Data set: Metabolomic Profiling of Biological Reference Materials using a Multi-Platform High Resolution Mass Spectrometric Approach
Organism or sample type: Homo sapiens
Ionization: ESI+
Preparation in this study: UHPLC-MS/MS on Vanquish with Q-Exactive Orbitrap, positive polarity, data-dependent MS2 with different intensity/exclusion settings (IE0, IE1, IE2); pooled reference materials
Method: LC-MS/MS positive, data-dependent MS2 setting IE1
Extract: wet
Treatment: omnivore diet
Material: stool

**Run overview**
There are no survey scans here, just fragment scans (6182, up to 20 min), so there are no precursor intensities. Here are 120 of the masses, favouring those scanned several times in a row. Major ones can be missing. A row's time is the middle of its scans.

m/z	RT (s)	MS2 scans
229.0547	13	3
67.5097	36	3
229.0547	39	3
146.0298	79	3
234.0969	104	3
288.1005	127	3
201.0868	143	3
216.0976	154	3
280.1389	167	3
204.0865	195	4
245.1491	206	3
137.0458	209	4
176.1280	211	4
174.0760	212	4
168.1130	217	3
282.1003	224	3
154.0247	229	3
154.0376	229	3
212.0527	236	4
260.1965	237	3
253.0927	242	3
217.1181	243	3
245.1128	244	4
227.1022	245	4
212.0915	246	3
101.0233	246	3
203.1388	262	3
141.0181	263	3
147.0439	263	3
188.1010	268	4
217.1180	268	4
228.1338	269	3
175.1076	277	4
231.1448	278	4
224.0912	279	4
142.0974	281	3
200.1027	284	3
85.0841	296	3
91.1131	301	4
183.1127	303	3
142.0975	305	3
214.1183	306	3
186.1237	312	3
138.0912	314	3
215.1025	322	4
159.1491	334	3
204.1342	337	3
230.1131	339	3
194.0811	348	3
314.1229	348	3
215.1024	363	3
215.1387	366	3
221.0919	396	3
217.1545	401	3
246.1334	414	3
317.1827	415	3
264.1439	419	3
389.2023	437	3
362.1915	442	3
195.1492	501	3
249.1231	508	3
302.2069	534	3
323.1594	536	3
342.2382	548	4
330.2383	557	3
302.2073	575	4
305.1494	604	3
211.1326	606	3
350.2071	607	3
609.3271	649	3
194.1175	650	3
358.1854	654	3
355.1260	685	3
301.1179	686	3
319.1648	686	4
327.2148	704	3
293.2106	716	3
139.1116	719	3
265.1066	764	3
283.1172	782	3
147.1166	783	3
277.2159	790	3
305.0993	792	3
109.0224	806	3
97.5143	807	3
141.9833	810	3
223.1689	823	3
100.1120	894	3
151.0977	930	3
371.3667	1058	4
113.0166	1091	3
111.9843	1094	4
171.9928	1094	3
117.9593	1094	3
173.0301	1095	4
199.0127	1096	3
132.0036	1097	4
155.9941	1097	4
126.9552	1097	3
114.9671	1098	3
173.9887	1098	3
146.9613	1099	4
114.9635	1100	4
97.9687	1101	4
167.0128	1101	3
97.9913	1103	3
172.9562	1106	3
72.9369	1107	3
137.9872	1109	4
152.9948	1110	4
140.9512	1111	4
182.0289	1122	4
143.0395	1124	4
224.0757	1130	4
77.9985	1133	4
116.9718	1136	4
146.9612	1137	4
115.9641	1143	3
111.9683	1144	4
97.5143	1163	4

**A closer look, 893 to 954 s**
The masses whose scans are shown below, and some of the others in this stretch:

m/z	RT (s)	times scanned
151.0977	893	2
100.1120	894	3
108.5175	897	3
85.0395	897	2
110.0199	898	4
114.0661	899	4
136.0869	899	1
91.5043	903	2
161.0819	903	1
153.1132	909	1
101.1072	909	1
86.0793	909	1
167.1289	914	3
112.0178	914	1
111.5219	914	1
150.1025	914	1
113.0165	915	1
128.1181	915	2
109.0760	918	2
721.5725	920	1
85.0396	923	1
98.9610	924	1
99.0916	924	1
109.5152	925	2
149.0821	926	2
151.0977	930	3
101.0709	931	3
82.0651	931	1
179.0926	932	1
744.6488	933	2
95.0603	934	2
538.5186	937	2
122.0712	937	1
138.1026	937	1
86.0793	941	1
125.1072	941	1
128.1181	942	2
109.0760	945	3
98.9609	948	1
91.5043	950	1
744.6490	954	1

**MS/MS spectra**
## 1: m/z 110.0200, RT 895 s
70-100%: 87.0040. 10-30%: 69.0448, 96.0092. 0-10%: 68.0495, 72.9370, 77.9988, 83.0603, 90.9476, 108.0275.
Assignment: Reads as inorganic or metal-containing ion. This scan alone may not settle the call. Confidence 0.90.

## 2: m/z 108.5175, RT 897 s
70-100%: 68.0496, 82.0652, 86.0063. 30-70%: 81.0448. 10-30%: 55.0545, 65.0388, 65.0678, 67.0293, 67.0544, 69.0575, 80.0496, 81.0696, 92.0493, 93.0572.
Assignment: Not annotated.

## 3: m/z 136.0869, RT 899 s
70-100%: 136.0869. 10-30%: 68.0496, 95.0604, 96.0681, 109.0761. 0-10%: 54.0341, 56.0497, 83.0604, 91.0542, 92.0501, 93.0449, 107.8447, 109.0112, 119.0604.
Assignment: Ion formula C7H10N3+; adduct and structure open. Confidence 1.00.
Peaks: 136.0869: precursor; 119.0604: C7H7N2+ (loss of NH3); 109.0761: C6H9N2+ (loss of HCN); 95.0604: C5H7N2+ (loss of C2H3N); 93.0449: C5H5N2+ (loss of C2H5N); 92.0501: C6H6N+ (loss of CH4N2); 83.0604: C4H7N2+ (loss of C3H3N); 68.0496: C4H6N+ (loss of C3H4N2); 56.0497: C3H6N+ (loss of C4H4N2); 54.0341: C3H4N+ (loss of C4H6N2)

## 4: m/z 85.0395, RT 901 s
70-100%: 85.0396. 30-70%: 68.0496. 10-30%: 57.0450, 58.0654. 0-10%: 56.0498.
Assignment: C3H5N2O+; most likely C3H4N2O as [M+H]+. No structure assigned.

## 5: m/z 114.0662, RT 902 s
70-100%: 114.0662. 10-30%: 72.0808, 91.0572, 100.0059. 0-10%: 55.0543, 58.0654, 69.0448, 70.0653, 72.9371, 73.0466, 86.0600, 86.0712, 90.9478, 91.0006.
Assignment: Ion formula C4H8N3O+; adduct and structure open. This scan alone may not settle the call.

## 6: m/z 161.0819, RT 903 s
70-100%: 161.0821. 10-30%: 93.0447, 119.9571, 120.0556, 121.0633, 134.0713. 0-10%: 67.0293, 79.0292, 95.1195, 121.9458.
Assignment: Ion formula C8H9N4+; adduct and structure open. Confidence 1.00.
Peaks: 161.0821: precursor; 134.0713: C7H8N3+ (loss of HCN); 121.0633: C6H7N3+•; 120.0556: C6H6N3+ (loss of C2H3N); 93.0447: C5H5N2+ (loss of C3H4N2); 79.0292: C4H3N2+ (loss of C4H6N2); 67.0293: C3H3N2+ (loss of C5H6N2)

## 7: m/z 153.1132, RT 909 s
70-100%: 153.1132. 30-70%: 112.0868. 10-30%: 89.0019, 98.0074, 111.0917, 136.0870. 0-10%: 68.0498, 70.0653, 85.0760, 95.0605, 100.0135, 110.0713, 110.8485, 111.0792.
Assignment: Ion formula C7H13N4+; adduct and structure open. Confidence 1.00.
Peaks: 153.1132: precursor; 136.0870: C7H10N3+ (loss of NH3); 112.0868: C5H10N3+ (loss of C2H3N); 111.0917: C6H11N2+ (loss of CH2N2); 110.0713: C5H8N3+ (loss of C2H5N); 95.0605: C5H7N2+ (loss of C2H6N2); 85.0760: C4H9N2+ (loss of C3H4N2); 70.0653: C4H8N+ (loss of C3H5N3); 68.0498: C4H6N+ (loss of C3H7N3)

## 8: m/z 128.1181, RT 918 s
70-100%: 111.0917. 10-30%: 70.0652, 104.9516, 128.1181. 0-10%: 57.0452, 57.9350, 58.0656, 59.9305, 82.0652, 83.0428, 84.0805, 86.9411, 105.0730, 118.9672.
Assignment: Ion formula C6H14N3+; adduct and structure open. Confidence 1.00.
Peaks: 128.1181: precursor; 111.0917: C6H11N2+ (loss of NH3); 84.0805: C5H10N+ (loss of CH4N2); 82.0652: C5H8N+ (loss of CH6N2); 70.0652: C4H8N+ (loss of C2H6N2); 58.0656: C3H8N+ (loss of C3H6N2)

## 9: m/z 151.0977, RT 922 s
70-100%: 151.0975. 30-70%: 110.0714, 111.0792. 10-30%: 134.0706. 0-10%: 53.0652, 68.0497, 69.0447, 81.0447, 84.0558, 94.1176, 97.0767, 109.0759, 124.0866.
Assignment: Ion formula C7H11N4+; adduct and structure open. Confidence 0.99.
Peaks: 151.0975: precursor; 134.0706: C7H8N3+ (loss of NH3); 124.0866: C6H10N3+ (loss of HCN); 110.0714: C5H8N3+ (loss of C2H3N); 109.0759: C6H9N2+ (loss of CH2N2); 97.0767: C5H9N2+ (loss of C2H2N2); 84.0558: C3H6N3+ (loss of C4H5N); 81.0447: C4H5N2+ (loss of C3H6N2); 69.0447: C3H5N2+ (loss of C4H6N2); 68.0497: C4H6N+ (loss of C3H5N3)

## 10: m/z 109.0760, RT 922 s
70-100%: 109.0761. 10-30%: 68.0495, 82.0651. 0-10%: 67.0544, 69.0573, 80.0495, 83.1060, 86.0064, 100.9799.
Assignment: Ion formula C6H9N2+; adduct and structure open. Confidence 1.00. Class: Diazines.
Peaks: 109.0761: precursor; 82.0651: C5H8N+ (loss of HCN); 80.0495: C5H6N+ (loss of CH3N); 68.0495: C4H6N+ (loss of C2H3N); 67.0544: C5H7+ (loss of CH2N2)

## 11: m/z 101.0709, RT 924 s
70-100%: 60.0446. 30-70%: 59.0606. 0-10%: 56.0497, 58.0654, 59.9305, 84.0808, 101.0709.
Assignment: Ion formula C4H9N2O+; adduct and structure open. Confidence 1.00.
Peaks: 101.0709: precursor; 60.0446: C2H6NO+ (loss of C2H3N); 59.0606: C2H7N2+ (loss of C2H2O); 58.0654: C3H8N+ (loss of HNCO); 56.0497: C3H6N+ (loss of CH3NO)

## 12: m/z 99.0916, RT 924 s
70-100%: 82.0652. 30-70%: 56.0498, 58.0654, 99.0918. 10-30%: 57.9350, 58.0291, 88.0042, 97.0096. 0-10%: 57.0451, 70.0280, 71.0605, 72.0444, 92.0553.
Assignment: Ion formula C5H11N2+; adduct and structure open. Confidence 1.00.
Peaks: 99.0918: precursor; 82.0652: C5H8N+ (loss of NH3); 71.0605: C3H7N2+ (loss of C2H4); 58.0654: C3H8N+ (loss of C2H3N); 57.0451: C2H5N2+ (loss of C3H6); 56.0498: C3H6N+ (loss of C2H5N)

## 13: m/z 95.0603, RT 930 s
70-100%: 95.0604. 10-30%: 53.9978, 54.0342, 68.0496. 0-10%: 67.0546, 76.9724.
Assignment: Ion formula C5H7N2+; adduct and structure open. Confidence 0.94.
Peaks: 95.0604: precursor; 68.0496: C4H6N+ (loss of HCN); 54.0342: C3H4N+ (loss of C2H3N)

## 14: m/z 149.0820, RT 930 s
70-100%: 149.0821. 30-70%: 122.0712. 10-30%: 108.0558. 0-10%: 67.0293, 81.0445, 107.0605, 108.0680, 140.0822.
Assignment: Ion formula C7H9N4+; adduct and structure open. Confidence 1.00.
Peaks: 149.0821: precursor; 122.0712: C6H8N3+ (loss of HCN); 108.0680: C6H8N2+•; 108.0558: C5H6N3+ (loss of C2H3N); 107.0605: C6H7N2+ (loss of CH2N2); 81.0445: C4H5N2+ (loss of C3H4N2); 67.0293: C3H3N2+ (loss of C4H6N2)

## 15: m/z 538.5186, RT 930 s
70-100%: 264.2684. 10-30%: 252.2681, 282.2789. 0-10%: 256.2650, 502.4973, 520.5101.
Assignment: Fragments are those of a ceramide. Mass fits Cer 18:1;O2/16:0, C34H67NO3, as [M+H]+.
Peaks: 520.5101: C34H66NO2+ (loss of H2O); 282.2789: C18H36NO+; 264.2684: C18H34N+; 252.2681: C17H34N+

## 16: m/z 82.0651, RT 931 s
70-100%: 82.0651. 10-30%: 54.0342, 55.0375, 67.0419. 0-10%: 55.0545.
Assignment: C5H8N+; most likely C5H7N as [M+H]+. No structure assigned. Confidence 0.91.
Peaks: 82.0651: precursor; 55.0545: C4H7+ (loss of HCN); 54.0342: C3H4N+ (loss of C2H4)

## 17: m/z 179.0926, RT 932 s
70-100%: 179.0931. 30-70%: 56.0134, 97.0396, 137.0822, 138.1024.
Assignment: C8H11N4O+; most likely C8H10N4O as [M+H]+. No structure assigned. Confidence 0.92.
Peaks: 179.0931: precursor; 137.0822: C6H9N4+ (loss of C2H2O); 97.0396: C4H5N2O+ (loss of C4H6N2); 56.0134: C2H2NO+

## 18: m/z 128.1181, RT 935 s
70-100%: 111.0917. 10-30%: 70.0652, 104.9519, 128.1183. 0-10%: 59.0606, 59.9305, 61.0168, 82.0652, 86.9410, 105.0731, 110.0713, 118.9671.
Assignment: Ion formula C6H14N3+; adduct and structure open. Confidence 1.00.
Peaks: 128.1183: precursor; 111.0917: C6H11N2+ (loss of NH3); 82.0652: C5H8N+ (loss of CH6N2); 70.0652: C4H8N+ (loss of C2H6N2)

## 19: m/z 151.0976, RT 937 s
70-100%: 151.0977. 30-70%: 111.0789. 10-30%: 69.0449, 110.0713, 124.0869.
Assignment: Ion formula C7H11N4+; adduct and structure open. Confidence 1.00.
Peaks: 151.0977: precursor; 124.0869: C6H10N3+ (loss of HCN); 110.0713: C5H8N3+ (loss of C2H3N); 69.0449: C3H5N2+ (loss of C4H6N2)

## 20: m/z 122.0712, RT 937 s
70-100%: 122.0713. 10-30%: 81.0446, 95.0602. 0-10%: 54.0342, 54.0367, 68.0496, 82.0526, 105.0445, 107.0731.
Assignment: Ion formula C6H8N3+; adduct and structure open. Confidence 1.00.
Peaks: 122.0713: precursor; 105.0445: C6H5N2+ (loss of NH3); 95.0602: C5H7N2+ (loss of HCN); 81.0446: C4H5N2+ (loss of C2H3N); 68.0496: C4H6N+ (loss of C2H2N2); 54.0342: C3H4N+ (loss of C3H4N2)

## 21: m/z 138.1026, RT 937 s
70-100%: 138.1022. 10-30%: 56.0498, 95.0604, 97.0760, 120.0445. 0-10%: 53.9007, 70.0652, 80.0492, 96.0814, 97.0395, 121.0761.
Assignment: Ion formula C7H12N3+; adduct and structure open. Confidence 0.99.
Peaks: 138.1022: precursor; 121.0761: C7H9N2+ (loss of NH3); 97.0760: C5H9N2+ (loss of C2H3N); 96.0814: C6H10N+ (loss of CH2N2); 95.0604: C5H7N2+ (loss of C2H5N); 80.0492: C5H6N+ (loss of C2H6N2); 70.0652: C4H8N+ (loss of C3H4N2); 56.0498: C3H6N+ (loss of C4H6N2)

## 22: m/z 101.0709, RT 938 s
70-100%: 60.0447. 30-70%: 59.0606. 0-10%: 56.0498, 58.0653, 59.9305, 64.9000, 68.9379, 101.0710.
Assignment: Ion formula C4H9N2O+; adduct and structure open. Confidence 1.00.
Peaks: 101.0710: precursor; 60.0447: C2H6NO+ (loss of C2H3N); 59.0606: C2H7N2+ (loss of C2H2O)

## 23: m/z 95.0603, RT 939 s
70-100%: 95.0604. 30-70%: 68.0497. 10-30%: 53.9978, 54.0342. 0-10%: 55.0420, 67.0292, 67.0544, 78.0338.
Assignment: Ion formula C5H7N2+; adduct and structure open. Confidence 1.00. Class: Organonitrogen compounds.
Peaks: 95.0604: precursor; 78.0338: C5H4N+ (loss of NH3); 68.0497: C4H6N+ (loss of HCN); 67.0292: C3H3N2+ (loss of C2H4); 54.0342: C3H4N+ (loss of C2H3N)

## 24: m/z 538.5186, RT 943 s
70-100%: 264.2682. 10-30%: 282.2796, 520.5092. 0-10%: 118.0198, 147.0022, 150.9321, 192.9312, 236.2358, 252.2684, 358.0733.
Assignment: Cer 18:1;O2/16:0, C34H67NO3, [M+H]+; ceramide by its class-specific fragments.
Peaks: 520.5092: C34H66NO2+ (loss of H2O); 282.2796: C18H36NO+; 264.2682: C18H34N+; 252.2684: C17H34N+

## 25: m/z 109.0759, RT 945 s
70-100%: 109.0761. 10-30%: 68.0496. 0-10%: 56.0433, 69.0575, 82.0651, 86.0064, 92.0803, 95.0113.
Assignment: Ion formula C6H9N2+; adduct and structure open. Confidence 1.00. Class: Diazines.
Peaks: 109.0761: precursor; 82.0651: C5H8N+ (loss of HCN); 68.0496: C4H6N+ (loss of C2H3N)

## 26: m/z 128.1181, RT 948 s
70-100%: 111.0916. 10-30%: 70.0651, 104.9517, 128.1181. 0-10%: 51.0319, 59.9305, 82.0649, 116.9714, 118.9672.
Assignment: Ion formula C6H14N3+; adduct and structure open. Confidence 1.00.
Peaks: 128.1181: precursor; 111.0916: C6H11N2+ (loss of NH3); 82.0649: C5H8N+ (loss of CH6N2); 70.0651: C4H8N+ (loss of C2H6N2)

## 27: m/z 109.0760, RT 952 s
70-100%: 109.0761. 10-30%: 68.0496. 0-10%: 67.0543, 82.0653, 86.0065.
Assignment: Ion formula C6H9N2+; adduct and structure open. Confidence 1.00. Class: Diazines.
Peaks: 109.0761: precursor; 82.0653: C5H8N+ (loss of HCN); 68.0496: C4H6N+ (loss of C2H3N); 67.0543: C5H7+ (loss of CH2N2)

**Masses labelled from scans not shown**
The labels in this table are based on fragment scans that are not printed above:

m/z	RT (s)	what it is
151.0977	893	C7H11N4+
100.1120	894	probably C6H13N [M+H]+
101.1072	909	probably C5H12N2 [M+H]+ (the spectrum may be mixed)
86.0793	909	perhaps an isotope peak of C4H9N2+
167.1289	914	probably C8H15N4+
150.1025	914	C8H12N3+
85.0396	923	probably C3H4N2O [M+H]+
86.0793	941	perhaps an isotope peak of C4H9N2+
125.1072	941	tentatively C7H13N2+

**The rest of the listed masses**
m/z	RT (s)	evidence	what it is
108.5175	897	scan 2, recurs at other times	no label (perhaps background, or a peak's tail)
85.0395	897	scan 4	probably C3H4N2O [M+H]+
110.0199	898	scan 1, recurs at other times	probably an inorganic or metal-containing ion (perhaps background, or a peak's tail)
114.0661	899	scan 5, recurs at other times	probably C4H8N3O+ (perhaps background, or a peak's tail)
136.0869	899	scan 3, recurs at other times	C7H10N3+ (perhaps background, or a peak's tail)
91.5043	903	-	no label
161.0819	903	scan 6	C8H9N4+
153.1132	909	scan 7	C7H13N4+
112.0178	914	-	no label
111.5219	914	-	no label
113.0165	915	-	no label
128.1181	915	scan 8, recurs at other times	C6H14N3+ (perhaps background, or a peak's tail)
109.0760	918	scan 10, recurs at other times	C6H9N2+ (perhaps background, or a peak's tail)
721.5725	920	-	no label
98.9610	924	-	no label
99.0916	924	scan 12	C5H11N2+
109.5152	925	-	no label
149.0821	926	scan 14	C7H9N4+
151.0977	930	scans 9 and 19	C7H11N4+
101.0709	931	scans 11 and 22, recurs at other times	C4H9N2O+ (perhaps background, or a peak's tail)
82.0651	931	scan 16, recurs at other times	probably C5H7N [M+H]+ (perhaps background, or a peak's tail)
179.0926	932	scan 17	probably C8H10N4O [M+H]+
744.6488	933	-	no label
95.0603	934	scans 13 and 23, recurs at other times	C5H7N2+ (perhaps background, or a peak's tail)
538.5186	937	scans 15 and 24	Cer 18:1;O2/16:0, C34H67NO3 [M+H]+
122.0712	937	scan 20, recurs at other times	C6H8N3+ (perhaps background, or a peak's tail)
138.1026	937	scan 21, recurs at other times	C7H12N3+ (perhaps background, or a peak's tail)
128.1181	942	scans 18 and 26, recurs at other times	C6H14N3+ (perhaps background, or a peak's tail)
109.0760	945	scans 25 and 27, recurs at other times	C6H9N2+ (perhaps background, or a peak's tail)
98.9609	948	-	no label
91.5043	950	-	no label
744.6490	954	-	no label